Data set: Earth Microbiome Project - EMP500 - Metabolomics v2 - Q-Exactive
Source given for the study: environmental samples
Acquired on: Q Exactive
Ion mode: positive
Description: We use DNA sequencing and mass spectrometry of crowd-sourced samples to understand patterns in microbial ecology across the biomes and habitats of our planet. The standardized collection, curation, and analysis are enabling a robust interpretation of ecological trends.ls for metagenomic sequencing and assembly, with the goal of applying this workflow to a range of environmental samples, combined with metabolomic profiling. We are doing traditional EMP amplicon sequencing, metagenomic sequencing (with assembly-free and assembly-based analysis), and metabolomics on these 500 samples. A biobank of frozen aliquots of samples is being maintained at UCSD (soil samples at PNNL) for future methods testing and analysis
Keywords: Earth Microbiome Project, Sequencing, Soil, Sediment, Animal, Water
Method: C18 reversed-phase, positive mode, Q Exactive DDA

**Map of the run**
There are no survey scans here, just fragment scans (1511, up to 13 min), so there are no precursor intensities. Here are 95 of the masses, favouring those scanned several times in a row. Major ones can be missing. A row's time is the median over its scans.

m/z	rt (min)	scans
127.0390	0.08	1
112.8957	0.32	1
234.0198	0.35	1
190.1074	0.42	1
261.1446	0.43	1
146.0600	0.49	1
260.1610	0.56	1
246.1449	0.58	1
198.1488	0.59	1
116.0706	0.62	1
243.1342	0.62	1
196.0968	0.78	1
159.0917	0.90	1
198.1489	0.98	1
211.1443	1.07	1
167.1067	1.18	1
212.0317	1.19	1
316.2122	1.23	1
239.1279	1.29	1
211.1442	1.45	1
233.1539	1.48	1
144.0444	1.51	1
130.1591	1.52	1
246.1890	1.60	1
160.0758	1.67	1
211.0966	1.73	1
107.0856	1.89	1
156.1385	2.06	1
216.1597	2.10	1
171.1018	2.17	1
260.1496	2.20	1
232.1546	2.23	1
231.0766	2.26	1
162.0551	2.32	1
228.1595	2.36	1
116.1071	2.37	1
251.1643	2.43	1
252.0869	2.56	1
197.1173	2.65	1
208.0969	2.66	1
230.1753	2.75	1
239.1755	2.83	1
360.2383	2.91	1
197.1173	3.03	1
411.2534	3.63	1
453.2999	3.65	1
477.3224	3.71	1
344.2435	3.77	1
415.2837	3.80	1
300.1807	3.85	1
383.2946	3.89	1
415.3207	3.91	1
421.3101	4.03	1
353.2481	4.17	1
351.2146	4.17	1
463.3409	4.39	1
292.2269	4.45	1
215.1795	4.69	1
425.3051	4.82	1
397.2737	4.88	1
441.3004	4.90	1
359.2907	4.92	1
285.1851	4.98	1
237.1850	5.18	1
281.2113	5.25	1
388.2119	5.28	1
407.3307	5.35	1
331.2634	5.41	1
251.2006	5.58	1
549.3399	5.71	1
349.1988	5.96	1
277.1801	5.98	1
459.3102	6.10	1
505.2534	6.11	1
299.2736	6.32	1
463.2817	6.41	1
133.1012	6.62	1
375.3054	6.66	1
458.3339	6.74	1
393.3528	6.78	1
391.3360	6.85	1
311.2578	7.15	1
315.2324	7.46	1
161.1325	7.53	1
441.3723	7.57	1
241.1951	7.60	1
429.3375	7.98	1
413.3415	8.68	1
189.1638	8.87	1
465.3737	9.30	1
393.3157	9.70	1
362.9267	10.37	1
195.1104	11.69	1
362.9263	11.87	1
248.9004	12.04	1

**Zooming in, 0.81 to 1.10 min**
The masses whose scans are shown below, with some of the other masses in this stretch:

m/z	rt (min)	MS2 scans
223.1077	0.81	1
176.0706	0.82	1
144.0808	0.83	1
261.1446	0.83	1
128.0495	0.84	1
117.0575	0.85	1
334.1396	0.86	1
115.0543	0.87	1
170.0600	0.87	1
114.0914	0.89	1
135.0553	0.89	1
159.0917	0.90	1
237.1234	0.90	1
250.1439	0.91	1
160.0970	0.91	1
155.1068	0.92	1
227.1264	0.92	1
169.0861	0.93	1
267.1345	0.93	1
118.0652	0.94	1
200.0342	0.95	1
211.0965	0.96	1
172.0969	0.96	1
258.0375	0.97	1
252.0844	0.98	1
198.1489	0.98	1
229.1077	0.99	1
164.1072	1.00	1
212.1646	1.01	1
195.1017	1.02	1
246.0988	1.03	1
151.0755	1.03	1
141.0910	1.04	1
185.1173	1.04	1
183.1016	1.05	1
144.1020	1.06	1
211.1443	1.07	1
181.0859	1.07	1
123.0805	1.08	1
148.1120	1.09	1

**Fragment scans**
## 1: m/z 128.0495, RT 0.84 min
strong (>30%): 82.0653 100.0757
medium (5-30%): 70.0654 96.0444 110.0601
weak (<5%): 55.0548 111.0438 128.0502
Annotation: Ion formula C9H6N+; adduct and structure open. This ion alone may not settle the call. Some main peaks are unassigned, so the spectrum may be mixed.

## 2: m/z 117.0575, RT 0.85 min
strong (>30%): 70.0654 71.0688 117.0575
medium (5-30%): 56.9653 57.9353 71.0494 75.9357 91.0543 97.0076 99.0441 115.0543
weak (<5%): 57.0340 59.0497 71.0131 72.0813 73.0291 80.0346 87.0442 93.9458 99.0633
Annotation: No confident formula. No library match.

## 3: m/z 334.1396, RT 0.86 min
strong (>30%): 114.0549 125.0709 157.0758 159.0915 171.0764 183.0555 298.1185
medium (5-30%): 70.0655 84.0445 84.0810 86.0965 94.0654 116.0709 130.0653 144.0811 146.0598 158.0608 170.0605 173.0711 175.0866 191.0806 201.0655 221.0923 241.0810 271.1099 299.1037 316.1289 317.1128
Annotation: Ion C16H20N3O5+, likely [M+H]+ of C16H19N3O5; structure open.
Assigned peaks: m/z 70.0655 C4H8N+; m/z 84.0445 C4H6NO+; m/z 84.0810 C5H10N+; m/z 86.0965 C5H12N+; m/z 94.0654 C6H8N+; m/z 114.0549 C5H8NO2+; m/z 116.0709 C5H10NO2+; m/z 125.0709 C6H9N2O+; m/z 130.0653 C9H8N+; m/z 144.0811 C10H10N+; m/z 146.0598 C9H8NO+; m/z 157.0758 C10H9N2+; m/z 158.0608 C10H8NO+; m/z 159.0915 C10H11N2+; m/z 170.0605 C11H8NO+; m/z 171.0764 C7H11N2O3+; m/z 173.0711 C10H9N2O+; m/z 175.0866 C10H11N2O+; m/z 183.0555 C11H7N2O+; m/z 191.0806 C10H11N2O2+; m/z 201.0655 C11H9N2O2+; m/z 221.0923 C11H13N2O3+; m/z 241.0810 C10H13N2O5+ (C6H7N lost); m/z 298.1185 C16H16N3O3+ (2 H2O lost); m/z 299.1037 C16H15N2O4+ (H2O + NH3 lost); m/z 316.1289 C16H18N3O4+ (H2O lost); m/z 317.1128 C16H17N2O5+ (NH3 lost)
Chance of each structure for C16H19N3O5 [M+H]+: NC(CC1(O)C(=O)Nc2ccccc21)C(=O)N1CCCC1C(=O)O (in silico) (0.18); other (0.82)

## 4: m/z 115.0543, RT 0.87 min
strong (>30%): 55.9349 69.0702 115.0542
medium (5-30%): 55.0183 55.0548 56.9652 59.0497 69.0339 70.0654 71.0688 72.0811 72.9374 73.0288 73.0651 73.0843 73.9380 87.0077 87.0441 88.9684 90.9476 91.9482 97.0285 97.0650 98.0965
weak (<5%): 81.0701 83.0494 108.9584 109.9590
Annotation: Likely inorganic or metal-containing ion. A better scan would help confirm this.

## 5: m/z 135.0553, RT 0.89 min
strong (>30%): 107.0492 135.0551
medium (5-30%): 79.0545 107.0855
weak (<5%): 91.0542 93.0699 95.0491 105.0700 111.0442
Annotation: Ion C7H7N2O+, likely [M+H]+ of C7H6N2O; structure open.

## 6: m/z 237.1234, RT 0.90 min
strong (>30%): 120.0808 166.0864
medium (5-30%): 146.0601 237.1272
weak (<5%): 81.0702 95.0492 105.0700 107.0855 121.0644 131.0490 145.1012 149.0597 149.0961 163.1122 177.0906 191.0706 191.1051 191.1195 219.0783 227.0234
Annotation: Ion C12H17N2O3+, likely [M+H]+ of C12H16N2O3; structure open. Class: Carboxylic acids and derivatives.
Assigned peaks: m/z 81.0702 C6H9+; m/z 120.0808 C8H10N+; m/z 146.0601 C9H8NO+ (C3H9NO2 lost); m/z 166.0864 C9H12NO2+ (C3H5NO lost)
Chance of each structure for C12H16N2O3 [M+H]+: Ala-phe, CC(N)C(=O)NC(Cc1ccccc1)C(=O)O (0.29); other (0.71)

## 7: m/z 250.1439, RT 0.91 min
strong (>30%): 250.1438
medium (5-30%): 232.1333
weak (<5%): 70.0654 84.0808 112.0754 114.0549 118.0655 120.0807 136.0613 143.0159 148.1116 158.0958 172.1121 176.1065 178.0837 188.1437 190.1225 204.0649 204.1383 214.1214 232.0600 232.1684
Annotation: Ion formula C14H20NO3+; adduct and structure open.
Assigned peaks: m/z 70.0654 C4H8N+; m/z 84.0808 C5H10N+; m/z 112.0754 C6H10NO+; m/z 114.0549 C5H8NO2+; m/z 118.0655 C8H8N+; m/z 120.0807 C8H10N+; m/z 148.1116 C10H14N+; m/z 158.0958 C11H12N+ (C3H8O3 lost); m/z 172.1121 C12H14N+ (C2H6O3 lost); m/z 176.1065 C11H14NO+ (C3H6O2 lost); m/z 188.1437 C13H18N+ (CH2O3 lost); m/z 190.1225 C12H16NO+ (C2H4O2 lost); m/z 204.1383 C13H18NO+ (CH2O2 lost); m/z 232.1333 C14H18NO2+ (H2O lost); m/z 250.1438 C14H20NO3+ (precursor)

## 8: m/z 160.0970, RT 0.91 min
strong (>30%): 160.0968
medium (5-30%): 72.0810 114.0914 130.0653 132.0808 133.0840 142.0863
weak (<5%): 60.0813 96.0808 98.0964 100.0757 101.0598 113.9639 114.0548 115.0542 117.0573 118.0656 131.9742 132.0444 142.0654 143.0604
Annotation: Ion formula C7H14NO3+; adduct and structure open.

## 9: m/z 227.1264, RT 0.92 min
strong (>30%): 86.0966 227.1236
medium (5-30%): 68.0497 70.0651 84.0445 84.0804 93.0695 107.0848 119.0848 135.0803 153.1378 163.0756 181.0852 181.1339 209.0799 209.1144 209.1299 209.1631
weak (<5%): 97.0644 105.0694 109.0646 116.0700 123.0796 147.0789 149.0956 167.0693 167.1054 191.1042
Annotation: Neutral losses: C2H6O to 181.0852. By mass alone: 149.0956 C10H13O+, 135.0803 C9H11O+, 109.0646 C7H9O+, 97.0644 C6H9O+, 93.0695 C7H9+, 86.0966 C5H12N+, 84.0804 C5H10N+, 70.0651 C4H8N+, 68.0497 C4H6N+. No confident formula. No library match.

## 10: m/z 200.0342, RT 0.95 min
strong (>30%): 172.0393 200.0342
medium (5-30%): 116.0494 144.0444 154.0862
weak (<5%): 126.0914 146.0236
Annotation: Best ion formula, uncertain: C11H6NO3+.
Assigned peaks: m/z 116.0494 C8H6N+ (C3O3 lost); m/z 144.0444 C9H6NO+ (C2O2 lost); m/z 172.0393 C10H6NO2+ (CO lost); m/z 200.0342 C11H6NO3+ (precursor)
Chance of each structure: 2-(2,5-dioxopyrrol-1-yl)benzoic acid, O=C(O)c1ccccc1N1C(=O)C=CC1=O as [M+H-H2O]+ (0.28); furo[3,2-g]quinoline-4,9-dione, O=C1c2cccnc2C(=O)c2occc21 as [M+H]+ (0.04); other (0.68)

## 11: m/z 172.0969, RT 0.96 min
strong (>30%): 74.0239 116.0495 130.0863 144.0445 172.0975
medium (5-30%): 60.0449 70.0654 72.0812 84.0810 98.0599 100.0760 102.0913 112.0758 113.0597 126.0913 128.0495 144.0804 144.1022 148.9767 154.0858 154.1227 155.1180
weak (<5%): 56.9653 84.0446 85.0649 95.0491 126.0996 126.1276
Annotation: Ion C8H14NO3+, likely [M+H]+ of C8H13NO3; structure open.
Assigned peaks: m/z 60.0449 C2H6NO+; m/z 70.0654 C4H8N+; m/z 72.0812 C4H10N+; m/z 74.0239 C2H4NO2+ (C6H10O lost); m/z 84.0446 C4H6NO+ (C4H8O2 lost); m/z 84.0810 C5H10N+ (C3H4O3 lost); m/z 85.0649 C5H9O+ (C3H5NO2 lost); m/z 95.0491 C6H7O+ (C2H7NO2 lost); m/z 98.0599 C5H8NO+ (C3H6O2 lost); m/z 100.0760 C5H10NO+ (C3H4O2 lost); m/z 102.0913 C5H12NO+ (C3H2O2 lost); m/z 112.0758 C6H10NO+ (C2H4O2 lost); m/z 113.0597 C6H9O2+ (C2H5NO lost); m/z 126.0913 C7H12NO+ (CH2O2 lost); m/z 130.0863 C6H12NO2+ (C2H2O lost); m/z 144.1022 C7H14NO2+ (CO lost); m/z 154.0858 C8H12NO2+ (H2O lost); m/z 172.0975 C8H14NO3+ (precursor)

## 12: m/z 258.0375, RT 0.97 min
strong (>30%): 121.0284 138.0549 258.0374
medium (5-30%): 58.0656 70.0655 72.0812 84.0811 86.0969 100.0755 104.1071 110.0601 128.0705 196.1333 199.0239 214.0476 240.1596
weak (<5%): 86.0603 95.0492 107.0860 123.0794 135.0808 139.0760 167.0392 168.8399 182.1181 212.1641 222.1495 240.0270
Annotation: Neutral losses: H2O to 240.0270, CO2 to 214.0476. By mass alone: 138.0549 C7H8NO2+, 100.0755 C5H10NO+, 95.0492 C6H7O+, 86.0603 C4H8NO+, 72.0812 C4H10N+, 70.0655 C4H8N+, 58.0656 C3H8N+. Candidate ion formulas, none certain: C7H13ClNO7+ 0.10. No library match.

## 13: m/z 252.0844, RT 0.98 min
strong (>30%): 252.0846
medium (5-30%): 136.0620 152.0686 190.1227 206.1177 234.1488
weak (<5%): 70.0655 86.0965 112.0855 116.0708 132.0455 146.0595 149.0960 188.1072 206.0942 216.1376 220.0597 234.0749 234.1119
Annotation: Best ion formula, uncertain: C10H15NNaO5+. This ion alone may not settle the call.

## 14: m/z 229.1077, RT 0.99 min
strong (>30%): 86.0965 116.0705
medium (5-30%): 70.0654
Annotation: By mass alone: 86.0965 C5H12N+, 70.0654 C4H8N+. No confident formula. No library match.

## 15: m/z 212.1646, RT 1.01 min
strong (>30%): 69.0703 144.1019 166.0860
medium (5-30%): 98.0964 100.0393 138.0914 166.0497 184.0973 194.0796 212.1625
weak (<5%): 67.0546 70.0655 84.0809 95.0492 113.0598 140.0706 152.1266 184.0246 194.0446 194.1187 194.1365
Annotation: Ion formula C12H22NO2+; adduct and structure open.
Assigned peaks: m/z 67.0546 C5H7+; m/z 69.0703 C5H9+; m/z 84.0809 C5H10N+; m/z 95.0492 C6H7O+; m/z 98.0964 C6H12N+; m/z 100.0393 C4H6NO2+; m/z 113.0598 C6H9O2+ (C6H13N lost); m/z 138.0914 C8H12NO+ (C4H10O lost); m/z 144.1019 C7H14NO2+ (C5H8 lost); m/z 212.1625 C12H22NO2+ (precursor)

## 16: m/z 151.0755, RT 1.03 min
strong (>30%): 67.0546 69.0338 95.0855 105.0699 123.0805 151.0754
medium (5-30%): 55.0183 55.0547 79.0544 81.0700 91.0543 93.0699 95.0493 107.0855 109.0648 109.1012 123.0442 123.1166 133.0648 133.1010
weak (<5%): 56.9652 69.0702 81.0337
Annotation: Ion formula C9H11O2+; adduct and structure open.
Assigned peaks: m/z 55.0183 C3H3O+ (C6H8O lost); m/z 55.0547 C4H7+ (C5H4O2 lost); m/z 67.0546 C5H7+ (C4H4O2 lost); m/z 69.0338 C4H5O+ (C5H6O lost); m/z 79.0544 C6H7+ (C3H4O2 lost); m/z 81.0700 C6H9+ (C3H2O2 lost); m/z 91.0543 C7H7+ (C2H4O2 lost); m/z 93.0699 C7H9+ (C2H2O2 lost); m/z 95.0493 C6H7O+ (C3H4O lost); m/z 95.0855 C7H11+ (C2O2 lost); m/z 105.0699 C8H9+ (CH2O2 lost); m/z 107.0855 C8H11+ (CO2 lost); m/z 109.0648 C7H9O+ (C2H2O lost); m/z 123.0442 C7H7O2+ (C2H4 lost); m/z 123.0805 C8H11O+ (CO lost); m/z 133.0648 C9H9O+ (H2O lost); m/z 151.0754 C9H11O2+ (precursor)

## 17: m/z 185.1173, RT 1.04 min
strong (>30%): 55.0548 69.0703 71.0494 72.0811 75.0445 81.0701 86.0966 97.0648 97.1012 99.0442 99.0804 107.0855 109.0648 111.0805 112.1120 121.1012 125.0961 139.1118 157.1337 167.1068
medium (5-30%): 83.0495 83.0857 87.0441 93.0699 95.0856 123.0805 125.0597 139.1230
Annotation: Neutral losses: H2O to 167.1068, CH2O2 to 139.1118, C2H4O2 to 125.0961. By mass alone: 167.1068 C10H15O2+, 139.1230 C8H15N2+, 139.1118 C9H15O+, 125.0961 C8H13O+, 125.0597 C7H9O2+, 123.0805 C8H11O+, 112.1120 C7H14N+, 111.0805 C7H11O+, 109.0648 C7H9O+, 107.0855 C8H11+, 99.0804 C6H11O+, 99.0442 C5H7O2+, 97.1012 C7H13+, 97.0648 C6H9O+, 95.0856 C7H11+, 93.0699 C7H9+, 87.0441 C4H7O2+, 83.0857 C6H11+, 83.0495 C5H7O+, 81.0701 C6H9+, 75.0445 C3H7O2+, 71.0494 C4H7O+, 69.0703 C5H9+. No confident formula. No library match.

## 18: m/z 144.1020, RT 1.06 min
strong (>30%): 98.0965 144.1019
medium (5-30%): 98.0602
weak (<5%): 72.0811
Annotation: Ion formula C7H14NO2+; adduct and structure open.
Assigned peaks: m/z 98.0602 C5H8NO+ (C2H6O lost); m/z 98.0965 C6H12N+ (CH2O2 lost); m/z 144.1019 C7H14NO2+ (precursor)

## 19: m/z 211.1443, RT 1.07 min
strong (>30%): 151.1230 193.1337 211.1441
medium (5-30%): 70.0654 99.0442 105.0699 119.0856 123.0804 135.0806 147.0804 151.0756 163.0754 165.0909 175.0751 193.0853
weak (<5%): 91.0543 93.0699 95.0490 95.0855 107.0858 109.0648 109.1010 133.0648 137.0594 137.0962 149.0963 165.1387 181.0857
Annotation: Ion C11H19N2O2+, likely [M+H]+ of C11H18N2O2; structure open.
Assigned peaks: m/z 70.0654 C4H8N+; m/z 91.0543 C7H7+; m/z 93.0699 C7H9+; m/z 95.0490 C6H7O+; m/z 95.0855 C7H11+; m/z 99.0442 C5H7O2+; m/z 105.0699 C8H9+; m/z 107.0858 C8H11+; m/z 109.0648 C7H9O+; m/z 119.0856 C9H11+ (C2H8N2O2 lost); m/z 123.0804 C8H11O+ (C3H8N2O lost); m/z 133.0648 C9H9O+; m/z 135.0806 C9H11O+ (C2H8N2O lost); m/z 137.0962 C9H13O+ (C2H6N2O lost); m/z 147.0804 C10H11O+; m/z 149.0963 C10H13O+ (CH6N2O lost); m/z 151.0756 C9H11O2+ (C2H8N2 lost); m/z 151.1230 C9H15N2+ (C2H4O2 lost); m/z 165.0909 C10H13O2+ (CH6N2 lost); m/z 165.1387 C10H17N2+ (CH2O2 lost); m/z 193.1337 C11H17N2O+ (H2O lost); m/z 211.1441 C11H19N2O2+ (precursor)

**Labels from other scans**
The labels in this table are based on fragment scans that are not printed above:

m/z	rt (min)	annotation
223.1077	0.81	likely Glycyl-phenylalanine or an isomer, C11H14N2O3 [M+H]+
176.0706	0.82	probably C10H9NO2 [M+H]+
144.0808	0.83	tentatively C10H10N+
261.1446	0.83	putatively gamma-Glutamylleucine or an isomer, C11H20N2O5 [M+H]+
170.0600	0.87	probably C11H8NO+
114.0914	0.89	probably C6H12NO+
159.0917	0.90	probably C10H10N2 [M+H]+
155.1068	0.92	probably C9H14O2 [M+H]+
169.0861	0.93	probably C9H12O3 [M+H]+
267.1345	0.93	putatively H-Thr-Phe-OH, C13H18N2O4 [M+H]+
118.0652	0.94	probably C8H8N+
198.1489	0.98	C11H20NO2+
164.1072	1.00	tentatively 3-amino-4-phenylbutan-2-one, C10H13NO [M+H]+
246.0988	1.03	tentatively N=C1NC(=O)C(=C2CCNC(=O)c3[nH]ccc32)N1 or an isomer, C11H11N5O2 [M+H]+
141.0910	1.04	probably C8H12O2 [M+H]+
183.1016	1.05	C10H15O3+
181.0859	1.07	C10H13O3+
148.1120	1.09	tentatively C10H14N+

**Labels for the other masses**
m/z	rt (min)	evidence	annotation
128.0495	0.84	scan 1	probably C9H6N+ (the spectrum may be mixed)
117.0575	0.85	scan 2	unknown
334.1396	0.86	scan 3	probably C16H19N3O5 [M+H]+
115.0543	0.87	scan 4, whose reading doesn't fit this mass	unknown
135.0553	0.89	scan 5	probably C7H6N2O [M+H]+
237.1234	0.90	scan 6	probably C12H16N2O3 [M+H]+
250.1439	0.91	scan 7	C14H20NO3+
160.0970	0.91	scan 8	probably C7H14NO3+
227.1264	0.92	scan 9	unknown
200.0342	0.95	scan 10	tentatively C11H6NO3+
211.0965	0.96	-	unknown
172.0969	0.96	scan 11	probably C8H13NO3 [M+H]+
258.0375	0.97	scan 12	unknown
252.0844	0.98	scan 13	tentatively C10H15NNaO5+
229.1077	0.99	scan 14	unknown
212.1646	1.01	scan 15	C12H22NO2+
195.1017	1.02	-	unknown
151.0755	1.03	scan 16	C9H11O2+
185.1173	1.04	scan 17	unknown
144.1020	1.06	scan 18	C7H14NO2+
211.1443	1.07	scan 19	probably C11H18N2O2 [M+H]+
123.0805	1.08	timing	probably [M+H-H2O]+ of the molecule that gives 141.0910 (C8H12O2)

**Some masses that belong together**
- At 1.04 min, 2 masses probably come from one molecule, C8H12O2: 141.0910 [M+H]+ and 123.0805 [M+H-H2O]+.